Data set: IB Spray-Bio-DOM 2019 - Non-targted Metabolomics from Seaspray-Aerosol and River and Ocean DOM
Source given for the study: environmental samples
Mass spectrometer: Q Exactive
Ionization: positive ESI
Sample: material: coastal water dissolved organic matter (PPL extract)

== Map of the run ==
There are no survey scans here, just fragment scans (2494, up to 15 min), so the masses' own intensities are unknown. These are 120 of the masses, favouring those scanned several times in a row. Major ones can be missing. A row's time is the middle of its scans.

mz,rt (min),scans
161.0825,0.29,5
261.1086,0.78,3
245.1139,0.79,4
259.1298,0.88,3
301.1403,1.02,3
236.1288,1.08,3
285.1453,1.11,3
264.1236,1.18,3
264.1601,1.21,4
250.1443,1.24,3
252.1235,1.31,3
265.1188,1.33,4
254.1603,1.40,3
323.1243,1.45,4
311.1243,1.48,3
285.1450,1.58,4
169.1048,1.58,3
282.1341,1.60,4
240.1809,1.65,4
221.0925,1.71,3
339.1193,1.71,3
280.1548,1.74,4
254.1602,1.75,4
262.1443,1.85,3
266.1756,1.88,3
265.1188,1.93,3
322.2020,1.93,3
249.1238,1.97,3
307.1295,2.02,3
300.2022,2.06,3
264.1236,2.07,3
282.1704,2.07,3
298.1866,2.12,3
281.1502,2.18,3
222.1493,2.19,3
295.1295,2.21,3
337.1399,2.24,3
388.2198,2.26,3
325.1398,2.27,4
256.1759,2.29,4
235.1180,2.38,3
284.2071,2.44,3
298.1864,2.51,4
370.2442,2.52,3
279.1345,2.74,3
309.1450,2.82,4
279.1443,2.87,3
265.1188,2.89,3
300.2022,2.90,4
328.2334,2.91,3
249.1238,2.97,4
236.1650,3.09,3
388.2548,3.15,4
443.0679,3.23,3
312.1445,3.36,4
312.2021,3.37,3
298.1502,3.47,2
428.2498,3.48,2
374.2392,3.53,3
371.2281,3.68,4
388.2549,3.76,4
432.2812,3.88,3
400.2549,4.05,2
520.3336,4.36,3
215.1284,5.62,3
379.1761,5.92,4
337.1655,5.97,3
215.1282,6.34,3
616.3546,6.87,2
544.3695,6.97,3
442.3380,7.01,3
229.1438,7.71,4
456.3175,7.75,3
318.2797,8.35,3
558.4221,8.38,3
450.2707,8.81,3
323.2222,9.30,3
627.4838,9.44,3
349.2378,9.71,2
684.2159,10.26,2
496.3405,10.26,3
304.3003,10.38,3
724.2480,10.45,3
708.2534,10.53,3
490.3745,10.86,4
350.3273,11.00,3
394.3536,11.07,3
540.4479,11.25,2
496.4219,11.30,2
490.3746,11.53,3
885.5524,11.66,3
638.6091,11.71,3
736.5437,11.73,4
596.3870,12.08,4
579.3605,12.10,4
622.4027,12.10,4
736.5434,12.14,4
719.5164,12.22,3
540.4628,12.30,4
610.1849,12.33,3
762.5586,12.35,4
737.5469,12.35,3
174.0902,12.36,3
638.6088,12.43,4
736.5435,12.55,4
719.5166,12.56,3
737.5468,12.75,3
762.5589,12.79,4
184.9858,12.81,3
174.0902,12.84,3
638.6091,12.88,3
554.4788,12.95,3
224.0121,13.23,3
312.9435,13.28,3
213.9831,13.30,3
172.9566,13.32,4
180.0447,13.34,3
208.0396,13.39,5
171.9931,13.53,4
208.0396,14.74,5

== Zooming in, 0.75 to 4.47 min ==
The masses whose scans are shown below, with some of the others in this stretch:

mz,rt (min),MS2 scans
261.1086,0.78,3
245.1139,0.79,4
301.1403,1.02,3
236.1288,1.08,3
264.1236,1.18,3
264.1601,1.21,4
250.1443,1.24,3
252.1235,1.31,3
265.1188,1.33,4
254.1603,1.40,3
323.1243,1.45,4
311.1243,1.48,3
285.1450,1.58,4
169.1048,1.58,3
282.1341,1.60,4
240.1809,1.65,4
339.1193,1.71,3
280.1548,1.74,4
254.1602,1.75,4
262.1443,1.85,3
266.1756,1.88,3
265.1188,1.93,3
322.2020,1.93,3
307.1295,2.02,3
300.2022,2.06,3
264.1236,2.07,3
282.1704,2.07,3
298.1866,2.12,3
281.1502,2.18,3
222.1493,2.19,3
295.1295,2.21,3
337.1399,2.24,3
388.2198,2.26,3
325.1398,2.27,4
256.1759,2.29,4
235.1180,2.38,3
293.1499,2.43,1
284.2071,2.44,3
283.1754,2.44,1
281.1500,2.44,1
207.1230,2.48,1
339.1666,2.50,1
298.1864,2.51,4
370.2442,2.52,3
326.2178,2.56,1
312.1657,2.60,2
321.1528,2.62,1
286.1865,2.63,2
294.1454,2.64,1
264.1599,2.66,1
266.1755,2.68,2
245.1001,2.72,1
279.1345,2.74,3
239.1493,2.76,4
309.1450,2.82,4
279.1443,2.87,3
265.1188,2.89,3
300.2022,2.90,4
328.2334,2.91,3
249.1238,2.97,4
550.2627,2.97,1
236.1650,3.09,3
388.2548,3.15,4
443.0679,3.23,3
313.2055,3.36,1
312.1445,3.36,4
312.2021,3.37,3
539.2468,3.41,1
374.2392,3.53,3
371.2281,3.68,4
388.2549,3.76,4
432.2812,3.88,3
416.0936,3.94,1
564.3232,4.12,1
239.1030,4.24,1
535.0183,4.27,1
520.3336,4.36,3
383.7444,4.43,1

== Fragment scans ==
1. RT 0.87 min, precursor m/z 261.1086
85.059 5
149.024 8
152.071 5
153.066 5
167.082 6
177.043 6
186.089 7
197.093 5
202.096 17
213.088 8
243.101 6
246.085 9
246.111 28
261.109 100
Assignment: Tentative composition C10H17N2O6+. Estimated probability 0.57. Likely class: Carboxylic acids and derivatives.
Peak formulas, by exact mass:
149.024: C8H5O3+
152.071: C8H10NO2+
153.066: C7H9N2O2+
167.082: C8H11N2O2+ (C2H6O4 lost)
197.093: C9H13N2O3+ (CH2O2 + H2O lost)
213.088: C9H13N2O4+ (CH4O2 lost)
246.085: C9H14N2O6+•
261.109: C10H17N2O6+ precursor

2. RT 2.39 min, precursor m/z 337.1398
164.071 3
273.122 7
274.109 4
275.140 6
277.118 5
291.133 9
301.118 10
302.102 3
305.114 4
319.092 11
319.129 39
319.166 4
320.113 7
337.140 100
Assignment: Tentative composition C16H21N2O6+. Estimated probability 0.85.
Peak formulas, by exact mass:
164.071: C9H10NO2+
275.140: C15H19N2O3+ (CH2O3 lost)
277.118: C14H17N2O4+ (C2H4O2 lost)
302.102: C16H16NO5+ (H2O + NH3 lost)
305.114: C15H17N2O5+ (CH4O lost)
319.129: C16H19N2O5+ (H2O lost)
320.113: C16H18NO6+ (NH3 lost)
337.140: C16H21N2O6+ precursor

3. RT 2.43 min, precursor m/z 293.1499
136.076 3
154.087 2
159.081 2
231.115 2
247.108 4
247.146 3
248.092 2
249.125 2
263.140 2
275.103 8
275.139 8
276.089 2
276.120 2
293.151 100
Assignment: Composition C15H21N2O4+; not identified further. A better scan would help confirm this. Estimated probability 0.94.
Peak formulas, by exact mass:
136.076: C8H10NO+
154.087: C8H12NO2+
159.081: C11H11O+
247.108: C13H15N2O3+ (C2H6O lost)
248.092: C13H14NO4+ (C2H7N lost)
263.140: C14H19N2O3+ (CH2O lost)
275.139: C15H19N2O3+ (H2O lost)
293.151: C15H21N2O4+ precursor

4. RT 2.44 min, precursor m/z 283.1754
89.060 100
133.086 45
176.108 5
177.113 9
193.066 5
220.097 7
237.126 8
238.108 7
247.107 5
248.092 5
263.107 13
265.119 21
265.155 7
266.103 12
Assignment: Small ions: 89.060 C4H9O2+. Tentative formulas, best first: C12H27O7+ 0.24. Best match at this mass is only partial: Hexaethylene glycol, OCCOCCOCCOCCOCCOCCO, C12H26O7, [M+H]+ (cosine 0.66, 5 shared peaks).

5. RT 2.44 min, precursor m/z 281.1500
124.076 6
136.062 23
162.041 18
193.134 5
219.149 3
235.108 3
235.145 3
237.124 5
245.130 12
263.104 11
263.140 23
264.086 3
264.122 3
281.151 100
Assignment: Tentative composition C14H21N2O4+. Estimated probability 0.57.
Peak formulas, by exact mass:
124.076: C7H10NO+
193.134: C11H17N2O+ (C3H4O3 lost)
219.149: C13H19N2O+ (CH2O3 lost)
235.108: C12H15N2O3+ (C2H6O lost)
235.145: C13H19N2O2+ (CH2O2 lost)
237.124: C12H17N2O3+ (C2H4O lost)
245.130: C14H17N2O2+ (2 H2O lost)
263.140: C14H19N2O3+ (H2O lost)
281.151: C14H21N2O4+ precursor

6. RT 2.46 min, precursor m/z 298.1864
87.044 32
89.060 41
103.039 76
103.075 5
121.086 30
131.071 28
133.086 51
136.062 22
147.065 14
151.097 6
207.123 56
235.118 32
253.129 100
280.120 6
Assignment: Likely formula C12H24O7 ([M+NH4]+, ion C12H28NO7+). Estimated probability 0.80.
Peak formulas, by exact mass:
87.044: C4H7O2+
89.060: C4H9O2+
103.039: C4H7O3+
103.075: C5H11O2+
121.086: C5H13O3+
131.071: C6H11O3+
147.065: C6H11O4+
151.097: C6H15O4+
207.123: C9H19O5+ (C3H9NO2 lost)
235.118: C10H19O6+
253.129: C10H21O7+ (C2H7N lost)
Ranked candidates for C12H24O7 [M+NH4]+:
CCOC(=O)COCCOCCOCCOCCO 26%
something else 74%

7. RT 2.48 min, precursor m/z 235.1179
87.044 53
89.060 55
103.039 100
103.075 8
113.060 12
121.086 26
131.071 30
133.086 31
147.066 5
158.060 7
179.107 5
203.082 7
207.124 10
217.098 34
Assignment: Losses from the precursor: C6H10O4 to 89.060. Tentative formulas, best first: C10H19O6+ 0.62. Top candidate: [M+H]+ of C10H18O6. If C10H19O6+: assigned product ions: 147.066 C6H11O4+, 131.071 C6H11O3+, 121.086 C5H13O3+, 113.060 C6H9O2+, 103.075 C5H11O2+, 103.039 C4H7O3+, 89.060 C4H9O2+, 87.044 C4H7O2+. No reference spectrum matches.

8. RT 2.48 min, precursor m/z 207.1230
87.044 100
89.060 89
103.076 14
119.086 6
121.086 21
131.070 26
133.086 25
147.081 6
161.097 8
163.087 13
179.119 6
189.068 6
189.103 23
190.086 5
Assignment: Tentative formulas, best first: C9H19O5+ 0.64. Top candidate: [M+H]+ of C9H18O5. If C9H19O5+: assigned product ions: 131.070 C6H11O3+, 121.086 C5H13O3+, 103.076 C5H11O2+, 89.060 C4H9O2+, 87.044 C4H7O2+. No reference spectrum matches.

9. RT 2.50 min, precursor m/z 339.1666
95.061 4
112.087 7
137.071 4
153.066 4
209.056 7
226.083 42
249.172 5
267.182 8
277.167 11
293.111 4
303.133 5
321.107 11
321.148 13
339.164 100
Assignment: Small ions: 153.066 C7H9N2O2+, 137.071 C7H9N2O+, 112.087 C5H10N3+, 95.061 C5H7N2+. No formula scored well. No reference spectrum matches.

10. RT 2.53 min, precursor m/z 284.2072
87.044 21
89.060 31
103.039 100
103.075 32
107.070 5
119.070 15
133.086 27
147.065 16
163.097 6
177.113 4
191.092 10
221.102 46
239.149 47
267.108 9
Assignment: Tentative composition C12H30NO6+. Estimated probability 0.59.
Peak formulas, by exact mass:
87.044: C4H7O2+
89.060: C4H9O2+
103.039: C4H7O3+
103.075: C5H11O2+
107.070: C4H11O3+
119.070: C5H11O3+
147.065: C6H11O4+
239.149: C10H23O6+ (C2H7N lost)

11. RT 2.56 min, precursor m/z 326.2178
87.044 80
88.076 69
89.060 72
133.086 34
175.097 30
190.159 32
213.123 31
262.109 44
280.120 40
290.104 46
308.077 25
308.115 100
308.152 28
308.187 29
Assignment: Small ions: 89.060 C4H9O2+, 88.076 C4H10NO+, 87.044 C4H7O2+. No formula scored well. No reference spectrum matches.

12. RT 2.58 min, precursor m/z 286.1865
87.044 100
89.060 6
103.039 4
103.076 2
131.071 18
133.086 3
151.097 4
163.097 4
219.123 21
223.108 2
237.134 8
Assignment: Tentative composition C11H28NO7+. Estimated probability 0.71.
Peak formulas, by exact mass:
87.044: C4H7O2+
89.060: C4H9O2+
131.071: C6H11O3+
219.123: C10H19O5+
237.134: C10H21O6+
Ranked candidates for C11H24O7 [M+NH4]+:
COC(O)COCCOCCOCCOCCO 15%
something else 85%

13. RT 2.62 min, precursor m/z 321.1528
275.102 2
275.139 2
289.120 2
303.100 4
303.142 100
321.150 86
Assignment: Losses from the precursor: H2O to 303.142. Tentative formulas, best first: C18H25O3S+ 0.41. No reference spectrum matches.

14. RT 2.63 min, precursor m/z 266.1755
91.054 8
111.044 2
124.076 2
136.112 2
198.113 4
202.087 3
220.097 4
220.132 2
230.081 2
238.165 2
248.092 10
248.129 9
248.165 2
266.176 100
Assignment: Likely formula C15H23NO3 ([M+H]+, ion C15H24NO3+).

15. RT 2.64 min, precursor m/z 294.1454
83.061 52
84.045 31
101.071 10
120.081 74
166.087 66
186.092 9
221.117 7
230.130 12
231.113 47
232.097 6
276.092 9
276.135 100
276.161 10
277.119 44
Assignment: Tentatively Gln-Phe, NC(=O)CCC(N)C(=O)NC(Cc1ccccc1)C(=O)O or a related isomer (C14H19N3O4, [M+H]+). Estimated probability 0.67. Likely class: Carboxylic acids and derivatives.
Peak formulas, by exact mass:
83.061: C4H7N2+
84.045: C4H6NO+
101.071: C4H9N2O+
120.081: C8H10N+
166.087: C9H12NO2+
186.092: C12H12NO+
221.117: C13H17O3+ (CH3N3O lost)
230.130: C13H16N3O+ (CH2O2 + H2O lost)
231.113: C13H15N2O2+ (CH5NO2 lost)
232.097: C13H14NO3+ (CH6N2O lost)
276.135: C14H18N3O3+ (H2O lost)
277.119: C14H17N2O4+ (NH3 lost)

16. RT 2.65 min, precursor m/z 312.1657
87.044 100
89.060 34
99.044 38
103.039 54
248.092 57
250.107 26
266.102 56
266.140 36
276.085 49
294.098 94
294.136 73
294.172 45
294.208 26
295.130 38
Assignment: Composition C12H26NO8+; not identified further. A better scan would help confirm this.

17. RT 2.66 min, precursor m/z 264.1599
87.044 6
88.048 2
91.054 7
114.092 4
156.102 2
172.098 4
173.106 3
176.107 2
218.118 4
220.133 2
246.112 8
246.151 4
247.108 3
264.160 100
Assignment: Likely formula C15H21NO3 ([M+H]+, ion C15H22NO3+). Estimated probability 0.90.
Peak formulas, by exact mass:
87.044: C4H7O2+
91.054: C7H7+
114.092: C6H12NO+
156.102: C8H14NO2+
172.098: C8H14NO3+ (C7H8 lost)
176.107: C11H14NO+ (C4H8O2 lost)
218.118: C13H16NO2+ (C2H6O lost)
220.133: C13H18NO2+ (C2H4O lost)
264.160: C15H22NO3+ precursor

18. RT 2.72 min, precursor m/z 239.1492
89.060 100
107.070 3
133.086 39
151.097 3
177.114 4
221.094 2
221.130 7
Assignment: Likely pentaethylene glycol, OCCOCCOCCOCCOCCO (C10H22O6, [M+H]+). Estimated probability 0.83. Likely class: Organooxygen compounds.
Peak formulas, by exact mass:
89.060: C4H9O2+ (*CCOCCO)
Ranked candidates for C10H22O6 [M+H]+:
pentaethylene glycol, OCCOCCOCCOCCOCCO 83%
something else 17%

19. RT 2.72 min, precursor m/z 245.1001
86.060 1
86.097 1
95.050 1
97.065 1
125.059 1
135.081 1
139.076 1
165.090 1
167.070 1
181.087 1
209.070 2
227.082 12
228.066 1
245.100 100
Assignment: Composition C9H18NaO6+; not identified further. This ion alone may not settle the call.

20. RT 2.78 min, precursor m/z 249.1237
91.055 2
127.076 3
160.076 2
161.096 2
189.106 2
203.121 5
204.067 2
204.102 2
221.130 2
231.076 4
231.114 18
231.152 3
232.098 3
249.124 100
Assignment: Composition C13H17N2O3+; not identified further.

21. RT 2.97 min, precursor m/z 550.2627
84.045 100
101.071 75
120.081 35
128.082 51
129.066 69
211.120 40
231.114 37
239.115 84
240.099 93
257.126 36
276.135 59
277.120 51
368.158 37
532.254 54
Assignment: Likely formula C24H35N7O8 ([M+H]+, ion C24H36N7O8+). Estimated probability 0.99. Likely class: Polypeptides.
Peak formulas, by exact mass:
84.045: C4H6NO+
101.071: C4H9N2O+
120.081: C8H10N+
128.082: C5H10N3O+
129.066: C5H9N2O2+
211.120: C9H15N4O2+
231.114: C13H15N2O2+
239.115: C10H15N4O3+
240.099: C10H14N3O4+
257.126: C10H17N4O4+
276.135: C14H18N3O3+
368.158: C15H22N5O6+
532.254: C24H34N7O7+ (H2O lost)
Ranked candidates for C24H35N7O8 [M+H]+:
NC(=O)CCC(N)C(=O)NC(CCC(N)=O)C(=O)NC(CCC(N)=O)C(=O)NC(Cc1ccccc1)C(=O)O (in silico) 17%
CC(NC(=O)CN)C(=O)NC(CCC(N)=O)C(=O)NC(CCC(N)=O)C(=O)NC(Cc1ccccc1)C(=O)O (in silico) 3%
something else 80%

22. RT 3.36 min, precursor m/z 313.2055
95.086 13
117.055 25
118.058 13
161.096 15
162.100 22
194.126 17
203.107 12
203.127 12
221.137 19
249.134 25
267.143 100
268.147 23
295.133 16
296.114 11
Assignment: Tentative composition C13H30NO7+. The selected precursor is its M+1 isotope peak.

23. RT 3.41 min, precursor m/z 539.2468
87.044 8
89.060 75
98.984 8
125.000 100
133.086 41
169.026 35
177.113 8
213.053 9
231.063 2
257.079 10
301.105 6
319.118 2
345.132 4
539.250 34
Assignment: Likely formula C20H43O14P ([M+H]+, ion C20H44O14P+). Estimated probability 0.95. Likely class: Organic phosphoric acids and derivatives.
Peak formulas, by exact mass:
87.044: C4H7O2+
89.060: C4H9O2+
98.984: H4O4P+
125.000: C2H6O4P+
169.026: C4H10O5P+
177.113: C8H17O4+
213.053: C6H14O6P+
257.079: C8H18O7P+
301.105: C10H22O8P+
539.250: C20H44O14P+ precursor
Ranked candidates for C20H43O14P [M+H]+:
O=P(O)(O)OCCOCCOCCOCCOCCOCCOCCOCCOCCOCCO (in silico) 9%
O=P(O)(OCCOCCOCCOCCOCCO)OCCOCCOCCOCCOCCO (in silico) 8%
something else 83%

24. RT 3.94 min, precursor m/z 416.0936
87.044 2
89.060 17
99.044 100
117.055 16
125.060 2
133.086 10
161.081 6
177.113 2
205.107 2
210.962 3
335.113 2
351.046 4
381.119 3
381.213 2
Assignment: Small ions: 161.081 C7H13O4+, 117.055 C5H9O3+, 99.044 C5H7O2+, 89.060 C4H9O2+. Tentative formulas, best first: C15H18N3O11+ 0.27. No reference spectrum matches.

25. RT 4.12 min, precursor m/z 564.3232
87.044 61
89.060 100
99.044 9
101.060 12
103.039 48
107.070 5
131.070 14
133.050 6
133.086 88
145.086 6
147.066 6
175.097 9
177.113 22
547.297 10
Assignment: Likely formula C23H46O14 ([M+NH4]+, ion C23H50NO14+). Estimated probability 0.99. Likely class: Glycerolipids.
Peak formulas, by exact mass:
87.044: C4H7O2+
89.060: C4H9O2+
99.044: C5H7O2+
101.060: C5H9O2+
103.039: C4H7O3+
107.070: C4H11O3+
131.070: C6H11O3+
133.050: C5H9O4+
145.086: C7H13O3+
147.066: C6H11O4+
175.097: C8H15O4+
177.113: C8H17O4+
547.297: C23H47O14+ (NH3 lost)

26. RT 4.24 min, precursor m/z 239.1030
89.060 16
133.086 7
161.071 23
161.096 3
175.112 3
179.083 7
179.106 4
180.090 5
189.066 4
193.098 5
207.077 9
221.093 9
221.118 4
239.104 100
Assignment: Likely formula C11H14N2O4 ([M+H]+, ion C11H15N2O4+). Estimated probability 0.94.
Peak formulas, by exact mass:
89.060: C4H9O2+
161.071: C9H9N2O+ (C2H6O3 lost)
180.090: C9H12N2O2+•
189.066: C10H9N2O2+
193.098: C10H13N2O2+ (CH2O2 lost)
207.077: C10H11N2O3+ (CH4O lost)
221.093: C11H13N2O3+ (H2O lost)
239.104: C11H15N2O4+ precursor
Ranked candidates for C11H14N2O4 [M+H]+:
3-[5-(3-methoxy-3-oxopropyl)pyrazin-2-yl]propanoic acid, COC(=O)CCc1cnc(CCC(=O)O)cn1 17%
something else 83%

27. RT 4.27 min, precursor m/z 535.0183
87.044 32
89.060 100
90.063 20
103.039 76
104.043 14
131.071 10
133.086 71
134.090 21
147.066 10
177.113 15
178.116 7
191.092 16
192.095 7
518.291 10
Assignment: Small ions: 147.066 C6H11O4+, 131.071 C6H11O3+, 103.039 C4H7O3+, 89.060 C4H9O2+, 87.044 C4H7O2+. No formula scored well. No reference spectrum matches.

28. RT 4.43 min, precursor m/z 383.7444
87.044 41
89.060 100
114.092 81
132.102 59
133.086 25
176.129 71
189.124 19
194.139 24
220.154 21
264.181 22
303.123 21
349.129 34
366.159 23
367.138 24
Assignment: Small ions: 132.102 C6H14NO2+, 114.092 C6H12NO+, 89.060 C4H9O2+, 87.044 C4H7O2+. No formula scored well. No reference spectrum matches.

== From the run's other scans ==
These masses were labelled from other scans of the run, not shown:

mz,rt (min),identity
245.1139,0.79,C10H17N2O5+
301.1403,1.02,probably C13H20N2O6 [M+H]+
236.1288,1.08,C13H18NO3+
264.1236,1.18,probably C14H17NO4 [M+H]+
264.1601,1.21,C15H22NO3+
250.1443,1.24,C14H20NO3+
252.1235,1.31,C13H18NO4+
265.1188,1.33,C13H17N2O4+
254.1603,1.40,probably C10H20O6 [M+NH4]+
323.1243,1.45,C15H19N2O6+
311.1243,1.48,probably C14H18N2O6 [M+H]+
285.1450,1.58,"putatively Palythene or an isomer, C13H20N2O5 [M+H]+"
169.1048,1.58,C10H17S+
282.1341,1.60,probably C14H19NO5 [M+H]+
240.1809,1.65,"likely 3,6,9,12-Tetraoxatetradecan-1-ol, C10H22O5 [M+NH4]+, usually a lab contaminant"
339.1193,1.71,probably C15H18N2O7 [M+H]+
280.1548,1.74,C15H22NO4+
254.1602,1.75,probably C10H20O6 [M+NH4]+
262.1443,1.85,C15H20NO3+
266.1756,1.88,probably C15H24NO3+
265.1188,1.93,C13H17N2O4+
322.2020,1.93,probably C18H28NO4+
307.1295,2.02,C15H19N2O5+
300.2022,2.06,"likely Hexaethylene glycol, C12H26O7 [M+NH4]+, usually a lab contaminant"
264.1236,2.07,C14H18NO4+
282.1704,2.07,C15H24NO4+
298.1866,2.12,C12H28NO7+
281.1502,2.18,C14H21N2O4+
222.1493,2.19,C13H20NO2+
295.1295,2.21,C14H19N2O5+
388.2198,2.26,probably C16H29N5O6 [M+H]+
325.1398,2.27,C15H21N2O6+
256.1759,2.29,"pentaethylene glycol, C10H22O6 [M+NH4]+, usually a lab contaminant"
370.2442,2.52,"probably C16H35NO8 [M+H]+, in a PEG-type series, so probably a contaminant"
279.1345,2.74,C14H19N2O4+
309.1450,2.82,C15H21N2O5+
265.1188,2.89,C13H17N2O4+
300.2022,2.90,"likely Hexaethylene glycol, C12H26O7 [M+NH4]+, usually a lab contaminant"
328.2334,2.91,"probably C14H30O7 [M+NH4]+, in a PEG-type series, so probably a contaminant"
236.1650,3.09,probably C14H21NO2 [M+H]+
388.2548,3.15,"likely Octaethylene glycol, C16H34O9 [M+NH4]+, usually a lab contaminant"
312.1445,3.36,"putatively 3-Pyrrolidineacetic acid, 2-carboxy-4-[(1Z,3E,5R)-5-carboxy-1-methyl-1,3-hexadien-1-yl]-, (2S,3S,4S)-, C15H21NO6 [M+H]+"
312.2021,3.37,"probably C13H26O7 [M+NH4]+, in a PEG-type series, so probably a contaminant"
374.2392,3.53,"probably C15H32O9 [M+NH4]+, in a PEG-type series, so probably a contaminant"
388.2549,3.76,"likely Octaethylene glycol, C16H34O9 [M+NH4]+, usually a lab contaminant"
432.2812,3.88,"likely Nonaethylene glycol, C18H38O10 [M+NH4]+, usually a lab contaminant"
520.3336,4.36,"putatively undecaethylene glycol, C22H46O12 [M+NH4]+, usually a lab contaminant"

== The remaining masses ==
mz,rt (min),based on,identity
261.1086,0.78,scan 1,tentatively C10H17N2O6+
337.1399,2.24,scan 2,tentatively C16H21N2O6+
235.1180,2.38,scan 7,no label
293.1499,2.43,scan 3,probably C15H21N2O4+
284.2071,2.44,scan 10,"tentatively C12H30NO6+, in a PEG-type series, so probably a contaminant"
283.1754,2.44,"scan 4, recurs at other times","no label (perhaps background, or a peak's tail)"
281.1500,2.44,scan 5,tentatively C14H21N2O4+
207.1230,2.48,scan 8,no label
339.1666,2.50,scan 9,no label
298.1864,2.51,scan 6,probably C12H24O7 [M+NH4]+
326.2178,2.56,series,"probably an ethoxylated polymer, one of a series with steps of C2H4O"
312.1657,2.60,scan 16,probably C12H26NO8+
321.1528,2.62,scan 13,no label
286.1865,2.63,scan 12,"tentatively C11H28NO7+, in a PEG-type series, so probably a contaminant"
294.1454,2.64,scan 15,"tentatively Gln-Phe or an isomer, C14H19N3O4 [M+H]+"
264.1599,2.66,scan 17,probably C15H21NO3 [M+H]+
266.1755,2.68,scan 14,probably C15H23NO3 [M+H]+
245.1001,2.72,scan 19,probably C9H18NaO6+
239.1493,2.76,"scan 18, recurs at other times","likely pentaethylene glycol, C10H22O6 [M+H]+, usually a lab contaminant (perhaps background, or a peak's tail)"
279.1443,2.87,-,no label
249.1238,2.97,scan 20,probably C13H17N2O3+
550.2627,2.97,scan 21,probably C24H35N7O8 [M+H]+
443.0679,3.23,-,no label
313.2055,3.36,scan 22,perhaps an isotope peak of C13H30NO7+
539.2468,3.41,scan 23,"probably C20H43O14P [M+H]+, in a PEG-type series, so probably a contaminant"
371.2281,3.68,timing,"probably [M+H]+ of the molecule that gives 388.2549 (likely Octaethylene glycol), usually a lab contaminant"
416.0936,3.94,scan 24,no label
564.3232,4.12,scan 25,"probably C23H46O14 [M+NH4]+, in a PEG-type series, so probably a contaminant"
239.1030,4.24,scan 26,probably C11H14N2O4 [M+H]+
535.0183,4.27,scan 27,no label
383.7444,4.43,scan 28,no label

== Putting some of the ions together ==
- At 3.76 min, 2 masses probably come from one molecule, likely Octaethylene glycol (C16H34O9), usually a lab contaminant: 388.2549 [M+NH4]+ and 371.2281 [M+H]+.